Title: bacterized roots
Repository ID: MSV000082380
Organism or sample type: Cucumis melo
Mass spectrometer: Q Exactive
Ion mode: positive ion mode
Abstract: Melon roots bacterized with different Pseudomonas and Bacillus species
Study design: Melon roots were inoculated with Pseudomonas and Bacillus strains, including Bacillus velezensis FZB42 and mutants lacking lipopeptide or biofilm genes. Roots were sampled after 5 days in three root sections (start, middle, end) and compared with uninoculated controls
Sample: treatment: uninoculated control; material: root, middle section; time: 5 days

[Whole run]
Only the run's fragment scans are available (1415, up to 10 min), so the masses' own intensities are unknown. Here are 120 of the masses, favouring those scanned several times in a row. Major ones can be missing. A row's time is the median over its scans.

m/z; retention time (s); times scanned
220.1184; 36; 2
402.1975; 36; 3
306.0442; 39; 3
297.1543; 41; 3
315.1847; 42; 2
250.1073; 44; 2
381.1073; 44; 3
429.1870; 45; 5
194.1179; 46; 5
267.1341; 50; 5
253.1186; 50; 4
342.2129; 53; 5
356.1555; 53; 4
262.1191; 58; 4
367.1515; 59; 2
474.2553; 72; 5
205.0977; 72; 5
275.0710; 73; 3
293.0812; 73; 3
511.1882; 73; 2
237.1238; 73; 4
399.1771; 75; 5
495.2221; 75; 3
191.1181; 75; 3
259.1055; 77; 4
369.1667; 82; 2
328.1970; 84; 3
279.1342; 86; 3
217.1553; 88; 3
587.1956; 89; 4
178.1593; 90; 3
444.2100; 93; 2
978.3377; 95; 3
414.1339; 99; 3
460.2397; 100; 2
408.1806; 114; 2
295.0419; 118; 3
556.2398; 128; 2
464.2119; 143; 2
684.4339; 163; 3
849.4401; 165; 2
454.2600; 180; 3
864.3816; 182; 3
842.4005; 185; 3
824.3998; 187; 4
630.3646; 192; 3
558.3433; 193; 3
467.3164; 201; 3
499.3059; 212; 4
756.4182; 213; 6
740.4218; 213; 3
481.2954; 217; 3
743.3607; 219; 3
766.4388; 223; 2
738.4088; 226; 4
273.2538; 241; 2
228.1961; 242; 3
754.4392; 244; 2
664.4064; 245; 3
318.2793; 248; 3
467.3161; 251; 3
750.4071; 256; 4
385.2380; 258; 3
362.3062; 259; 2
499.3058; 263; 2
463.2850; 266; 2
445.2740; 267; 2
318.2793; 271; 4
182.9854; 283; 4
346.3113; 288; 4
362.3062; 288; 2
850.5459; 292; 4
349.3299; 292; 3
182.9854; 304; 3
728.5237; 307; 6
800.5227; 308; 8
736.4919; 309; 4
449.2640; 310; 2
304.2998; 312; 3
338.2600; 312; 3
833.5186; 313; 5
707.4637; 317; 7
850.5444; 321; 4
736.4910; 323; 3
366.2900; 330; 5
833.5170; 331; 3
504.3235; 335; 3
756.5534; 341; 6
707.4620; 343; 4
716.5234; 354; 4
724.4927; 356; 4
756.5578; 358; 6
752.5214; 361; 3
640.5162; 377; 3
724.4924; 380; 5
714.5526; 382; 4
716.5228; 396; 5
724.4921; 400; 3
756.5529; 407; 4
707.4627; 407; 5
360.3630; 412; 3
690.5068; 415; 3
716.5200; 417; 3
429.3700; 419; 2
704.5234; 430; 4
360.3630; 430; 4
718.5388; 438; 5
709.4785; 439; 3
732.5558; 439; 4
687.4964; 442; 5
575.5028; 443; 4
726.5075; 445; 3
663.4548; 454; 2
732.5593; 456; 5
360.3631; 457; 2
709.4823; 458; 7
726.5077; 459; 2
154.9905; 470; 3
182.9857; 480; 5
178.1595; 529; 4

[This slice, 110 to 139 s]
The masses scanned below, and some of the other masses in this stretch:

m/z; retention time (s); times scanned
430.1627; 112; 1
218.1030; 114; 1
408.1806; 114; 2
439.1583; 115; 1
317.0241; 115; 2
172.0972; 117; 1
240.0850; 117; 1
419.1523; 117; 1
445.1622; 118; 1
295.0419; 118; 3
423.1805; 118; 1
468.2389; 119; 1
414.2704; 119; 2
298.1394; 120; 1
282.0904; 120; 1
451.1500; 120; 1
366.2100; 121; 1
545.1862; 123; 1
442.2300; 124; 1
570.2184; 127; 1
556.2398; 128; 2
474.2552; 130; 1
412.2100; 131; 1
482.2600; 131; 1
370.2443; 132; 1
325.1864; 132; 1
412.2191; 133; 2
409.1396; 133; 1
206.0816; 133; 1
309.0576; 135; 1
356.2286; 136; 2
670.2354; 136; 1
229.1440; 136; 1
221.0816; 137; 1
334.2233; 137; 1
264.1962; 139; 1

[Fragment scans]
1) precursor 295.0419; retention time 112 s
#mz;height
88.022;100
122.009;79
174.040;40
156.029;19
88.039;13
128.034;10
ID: Best ion formula, uncertain: C9H15N2O5S2+. This ion alone may not settle the call. (p = 0.72).
Peak formulas, by exact mass:
- 88.022: C3H6NS+
- 88.039: C3H6NO2+
- 128.034: C5H6NO3+ (C4H9NO2S2 lost)
- 156.029: C6H6NO4+ (C3H9NOS2 lost)

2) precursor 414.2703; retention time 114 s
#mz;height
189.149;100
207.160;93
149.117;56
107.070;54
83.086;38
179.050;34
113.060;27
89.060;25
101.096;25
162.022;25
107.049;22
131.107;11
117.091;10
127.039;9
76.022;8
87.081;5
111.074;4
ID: Best ion formula, uncertain: C18H40NO9+. This ion alone may not settle the call. (p = 0.65).
Peak formulas, by exact mass:
- 83.086: C6H11+
- 87.081: C5H11O+
- 89.060: C4H9O2+
- 101.096: C6H13O+
- 107.049: C7H7O+
- 107.070: C4H11O3+
- 113.060: C6H9O2+
- 117.091: C6H13O2+
- 127.039: C6H7O3+
- 131.107: C7H15O2+
- 149.117: C7H17O3+
- 189.149: C10H21O3+
- 207.160: C10H23O4+

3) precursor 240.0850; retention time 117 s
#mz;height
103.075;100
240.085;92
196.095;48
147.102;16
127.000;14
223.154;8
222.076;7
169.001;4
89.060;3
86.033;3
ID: Likely formula C9H15NO5 ([M+Na]+, ion C9H15NNaO5+). (p = 0.72).
Possible structures for C9H15NO5 [M+Na]+ (probability):
- 14% 2-[(2-carboxyacetyl)amino]-3-methylpentanoic acid, CCC(C)C(NC(=O)CC(=O)O)C(=O)O (in silico)
- 4% 2-[(2-carboxyacetyl)amino]-4-methylpentanoic acid, CC(C)CC(NC(=O)CC(=O)O)C(=O)O (in silico)
- 82% something else
Peak formulas, by exact mass:
- 103.075: C5H11O2+ (C4H4NNaO3 lost)
- 127.000: C3H4NaO4+ (C6H11NO lost)
- 147.102: C7H15O3+ (C2NNaO2 lost)
- 196.095: C8H15NNaO3+ (CO2 lost)
- 240.085: C9H15NNaO5+ precursor

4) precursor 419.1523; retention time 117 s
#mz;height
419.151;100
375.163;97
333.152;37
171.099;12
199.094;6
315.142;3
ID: Likely formula C16H28O11 ([M+Na]+, ion C16H28NaO11+). (p = 0.78).
Peak formulas, by exact mass:
- 171.099: C7H16NaO3+
- 199.094: C8H16NaO4+
- 333.152: C13H26NaO8+ (C3H2O3 lost)
- 375.163: C15H28NaO9+ (CO2 lost)
- 419.151: C16H28NaO11+ precursor

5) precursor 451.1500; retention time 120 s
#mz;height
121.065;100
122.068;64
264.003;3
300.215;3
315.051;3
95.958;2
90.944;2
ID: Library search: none. Candidate ion formulas, none certain: C24H23N2O7+, score 0.35. Small ions: 121.065 C8H9O+.

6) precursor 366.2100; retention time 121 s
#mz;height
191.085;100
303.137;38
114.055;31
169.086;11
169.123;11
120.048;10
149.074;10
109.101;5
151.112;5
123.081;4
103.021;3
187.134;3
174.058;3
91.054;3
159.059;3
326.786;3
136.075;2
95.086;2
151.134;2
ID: Best ion formula, uncertain: C20H32NO3S+. (p = 0.76).
Peak formulas, by exact mass:
- 109.101: C8H13+
- 114.055: C5H8NO2+
- 120.048: C4H10NOS+
- 151.112: C10H15O+
- 169.086: C9H13O3+ (C11H19NS lost)
- 169.123: C10H17O2+ (C10H15NOS lost)
- 191.085: C15H11+

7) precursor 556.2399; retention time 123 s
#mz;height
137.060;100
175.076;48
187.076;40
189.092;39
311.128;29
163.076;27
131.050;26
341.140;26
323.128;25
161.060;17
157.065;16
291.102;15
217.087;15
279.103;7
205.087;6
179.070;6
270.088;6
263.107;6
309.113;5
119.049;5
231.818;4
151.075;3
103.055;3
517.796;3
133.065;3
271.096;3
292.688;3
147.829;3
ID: C26H34O12, [M+NH4]+, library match (level 2). SMILES COc1cc(C(O)C2COC(c3ccc(OC4OC(CO)C(O)C(O)C4O)c(OC)c3)C2CO)ccc1O Stereochemistry is not determined.
Peak formulas, by exact mass:
- 137.060: C8H9O2+
- 157.065: C11H9O+
- 163.076: C10H11O2+
- 175.076: C11H11O2+
- 187.076: C12H11O2+
- 189.092: C12H13O2+
- 205.087: C12H13O3+
- 217.087: C13H13O3+
- 271.096: C16H15O4+
- 291.102: C19H15O3+

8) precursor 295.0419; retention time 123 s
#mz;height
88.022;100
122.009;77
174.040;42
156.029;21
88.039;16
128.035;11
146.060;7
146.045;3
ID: Best ion formula, uncertain: C9H15N2O5S2+. This ion alone may not settle the call. (p = 0.62).
Peak formulas, by exact mass:
- 88.022: C3H6NS+
- 88.039: C3H6NO2+
- 128.035: C5H6NO3+ (C4H9NO2S2 lost)
- 146.060: C9H8NO+
- 156.029: C6H6NO4+ (C3H9NOS2 lost)

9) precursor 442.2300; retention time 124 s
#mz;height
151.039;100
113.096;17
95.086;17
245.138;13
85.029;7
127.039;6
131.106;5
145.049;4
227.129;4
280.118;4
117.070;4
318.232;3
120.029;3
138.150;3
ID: Likely formula C18H32O11 ([M+NH4]+, ion C18H36NO11+). A better scan would help confirm this. (p = 0.79).
Peak formulas, by exact mass:
- 85.029: C4H5O2+
- 95.086: C7H11+
- 113.096: C7H13O+
- 127.039: C6H7O3+
- 131.106: C7H15O2+
- 145.049: C6H9O4+
- 151.039: C8H7O3+
- 245.138: C12H21O5+ (C6H15NO6 lost)

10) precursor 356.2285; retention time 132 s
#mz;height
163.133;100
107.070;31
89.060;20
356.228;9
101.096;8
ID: Best ion formula, uncertain: C15H34NO8+. (p = 0.70).
Peak formulas, by exact mass:
- 89.060: C4H9O2+
- 101.096: C6H13O+
- 107.070: C4H11O3+
- 163.133: C8H19O3+ (C7H15NO5 lost)
- 356.228: C15H34NO8+ precursor

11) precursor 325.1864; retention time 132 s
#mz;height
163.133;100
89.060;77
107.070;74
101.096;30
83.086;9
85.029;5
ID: Likely CCCCOCCOCCOC1OC(CO)C(O)C(O)C1O or a close isomer (C14H28O8, [M+H]+). (p = 0.72). Class: Organooxygen compounds.
Peak formulas, by exact mass:
- 83.086: C6H11+
- 85.029: C4H5O2+
- 89.060: C4H9O2+
- 101.096: C6H13O+
- 107.070: C4H11O3+
- 163.133: C8H19O3+ (C6H10O5 lost)

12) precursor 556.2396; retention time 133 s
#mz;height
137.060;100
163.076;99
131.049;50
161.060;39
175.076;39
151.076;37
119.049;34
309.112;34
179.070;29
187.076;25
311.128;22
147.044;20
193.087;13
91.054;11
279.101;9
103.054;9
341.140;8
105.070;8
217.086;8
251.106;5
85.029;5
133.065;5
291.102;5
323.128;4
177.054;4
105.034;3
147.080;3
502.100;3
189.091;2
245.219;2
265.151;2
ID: Tentatively COc1cc(C(OC2OC(CO)C(O)C(O)C2O)C(CO)Oc2ccc(C=CCO)cc2OC)ccc1O or a related isomer (C26H34O12, [M+NH4]+). (p = 0.53).
Peak formulas, by exact mass:
- 85.029: C4H5O2+
- 91.054: C7H7+
- 103.054: C8H7+
- 105.070: C8H9+
- 119.049: C8H7O+
- 131.049: C9H7O+
- 133.065: C9H9O+
- 137.060: C8H9O2+
- 147.044: C9H7O2+
- 151.076: C9H11O2+
- 161.060: C10H9O2+
- 163.076: C10H11O2+
- 175.076: C11H11O2+
- 177.054: C10H9O3+
- 179.070: C10H11O3+
- 187.076: C12H11O2+
- 193.087: C11H13O3+
- 217.086: C13H13O3+
- 251.106: C17H15O2+
- 279.101: C18H15O3+
- 291.102: C19H15O3+

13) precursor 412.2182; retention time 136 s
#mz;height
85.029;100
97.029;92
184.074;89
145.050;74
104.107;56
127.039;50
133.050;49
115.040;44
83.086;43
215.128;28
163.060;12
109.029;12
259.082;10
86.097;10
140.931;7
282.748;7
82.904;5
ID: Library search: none. No confident formula. Small ions: 163.060 C6H11O5+, 133.050 C5H9O4+, 127.039 C6H7O3+, 115.040 C5H7O3+, 109.029 C6H5O2+, 104.107 C5H14NO+, 97.029 C5H5O2+, 86.097 C5H12N+, 85.029 C4H5O2+, 83.086 C6H11+. Often a marker: 104.107 (choline); isomers are possible.

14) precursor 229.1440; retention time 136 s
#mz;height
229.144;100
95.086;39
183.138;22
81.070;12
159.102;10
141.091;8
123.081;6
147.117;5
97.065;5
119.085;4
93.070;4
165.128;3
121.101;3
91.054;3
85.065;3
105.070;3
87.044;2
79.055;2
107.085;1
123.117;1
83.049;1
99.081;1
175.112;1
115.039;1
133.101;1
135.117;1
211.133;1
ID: Likely formula C12H20O4 ([M+H]+, ion C12H21O4+). (p = 0.85).
Peak formulas, by exact mass:
- 79.055: C6H7+ (C6H14O4 lost)
- 81.070: C6H9+ (C6H12O4 lost)
- 85.065: C5H9O+ (C7H12O3 lost)
- 87.044: C4H7O2+ (C8H14O2 lost)
- 91.054: C7H7+
- 93.070: C7H9+ (C5H12O4 lost)
- 95.086: C7H11+ (C5H10O4 lost)
- 97.065: C6H9O+ (C6H12O3 lost)
- 105.070: C8H9+
- 119.085: C9H11+
- 121.101: C9H13+ (C3H8O4 lost)
- 123.081: C8H11O+ (C4H10O3 lost)
- 141.091: C8H13O2+ (C4H8O2 lost)
- 147.117: C11H15+
- 159.102: C8H15O3+ (C4H6O lost)
- 165.128: C11H17O+ (CH2O2 + H2O lost)
- 183.138: C11H19O2+ (CH2O2 lost)
- 229.144: C12H21O4+ precursor

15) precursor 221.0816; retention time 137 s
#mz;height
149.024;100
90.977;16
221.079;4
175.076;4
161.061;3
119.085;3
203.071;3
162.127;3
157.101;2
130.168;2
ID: Composition C12H13O4+; not identified further. (p = 1.00).
Possible structures for C12H12O4 [M+H]+ (probability):
- 7% 3,4-dimethyl-3,4-dihydro-2,5-benzodioxocine-1,6-dione, CC1OC(=O)c2ccccc2C(=O)OC1C
- 6% 2-(2-methylprop-2-enoxycarbonyl)benzoic acid, C=C(C)COC(=O)c1ccccc1C(=O)O
- 4% 3-propyl-2,4-benzodioxepine-1,5-dione, CCCC1OC(=O)c2ccccc2C(=O)O1
- 83% something else
Peak formulas, by exact mass:
- 149.024: C8H5O3+ (C4H8O lost)
- 221.079: C12H13O4+ precursor

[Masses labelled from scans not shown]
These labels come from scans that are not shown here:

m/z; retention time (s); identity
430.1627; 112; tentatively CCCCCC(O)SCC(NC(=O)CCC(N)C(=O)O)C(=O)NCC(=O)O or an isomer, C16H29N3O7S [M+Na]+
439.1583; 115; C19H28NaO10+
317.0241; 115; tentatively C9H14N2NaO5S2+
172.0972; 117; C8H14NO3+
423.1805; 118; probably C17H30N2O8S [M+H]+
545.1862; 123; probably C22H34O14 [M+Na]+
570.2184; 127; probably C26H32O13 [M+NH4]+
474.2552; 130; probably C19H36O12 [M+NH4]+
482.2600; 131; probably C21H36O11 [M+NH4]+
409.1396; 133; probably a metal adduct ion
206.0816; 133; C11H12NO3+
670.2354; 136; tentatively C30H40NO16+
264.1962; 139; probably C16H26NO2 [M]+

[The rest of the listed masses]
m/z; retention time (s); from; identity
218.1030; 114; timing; probably [M+H]+ of the molecule that gives 240.0850 (C9H15NO5)
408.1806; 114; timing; probably [M+H]+ of the molecule that gives 430.1627 (C16H29N3O7S)
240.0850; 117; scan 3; probably C9H15NO5 [M+Na]+
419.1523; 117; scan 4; probably C16H28O11 [M+Na]+
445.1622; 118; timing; probably [M+Na]+ of the molecule that gives 423.1805 (C17H30N2O8S)
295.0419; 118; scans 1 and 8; tentatively C9H15N2O5S2+
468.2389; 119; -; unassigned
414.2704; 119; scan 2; tentatively C18H40NO9+
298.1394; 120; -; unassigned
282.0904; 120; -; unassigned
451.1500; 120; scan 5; unassigned
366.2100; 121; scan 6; tentatively C20H32NO3S+
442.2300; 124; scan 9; probably C18H32O11 [M+NH4]+
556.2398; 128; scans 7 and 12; putatively COc1cc(C(O)C2COC(c3ccc(OC4OC(CO)C(O)C(O)C4O)c(OC)c3)C2CO)ccc1O or an isomer, C26H34O12 [M+NH4]+
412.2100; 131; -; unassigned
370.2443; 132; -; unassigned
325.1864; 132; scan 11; likely CCCCOCCOCCOC1OC(CO)C(O)C(O)C1O or an isomer, C14H28O8 [M+H]+, usually a lab contaminant
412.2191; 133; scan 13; unassigned
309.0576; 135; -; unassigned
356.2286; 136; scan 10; tentatively C15H34NO8+
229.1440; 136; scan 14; probably C12H20O4 [M+H]+
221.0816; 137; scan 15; C12H13O4+
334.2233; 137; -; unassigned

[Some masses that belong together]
- At 112 s, 2 masses probably come from one molecule, tentatively CCCCCC(O)SCC(NC(=O)CCC(N)C(=O)O)C(=O)NCC(=O)O or an isomer (C16H29N3O7S): 430.1627 [M+Na]+ and 408.1806 [M+H]+.
- At 117 s, 2 masses probably come from one molecule, C9H15NO5: 240.0850 [M+Na]+ and 218.1030 [M+H]+.
- At 118 s, 2 masses probably come from one molecule, C17H30N2O8S: 423.1805 [M+H]+ and 445.1622 [M+Na]+.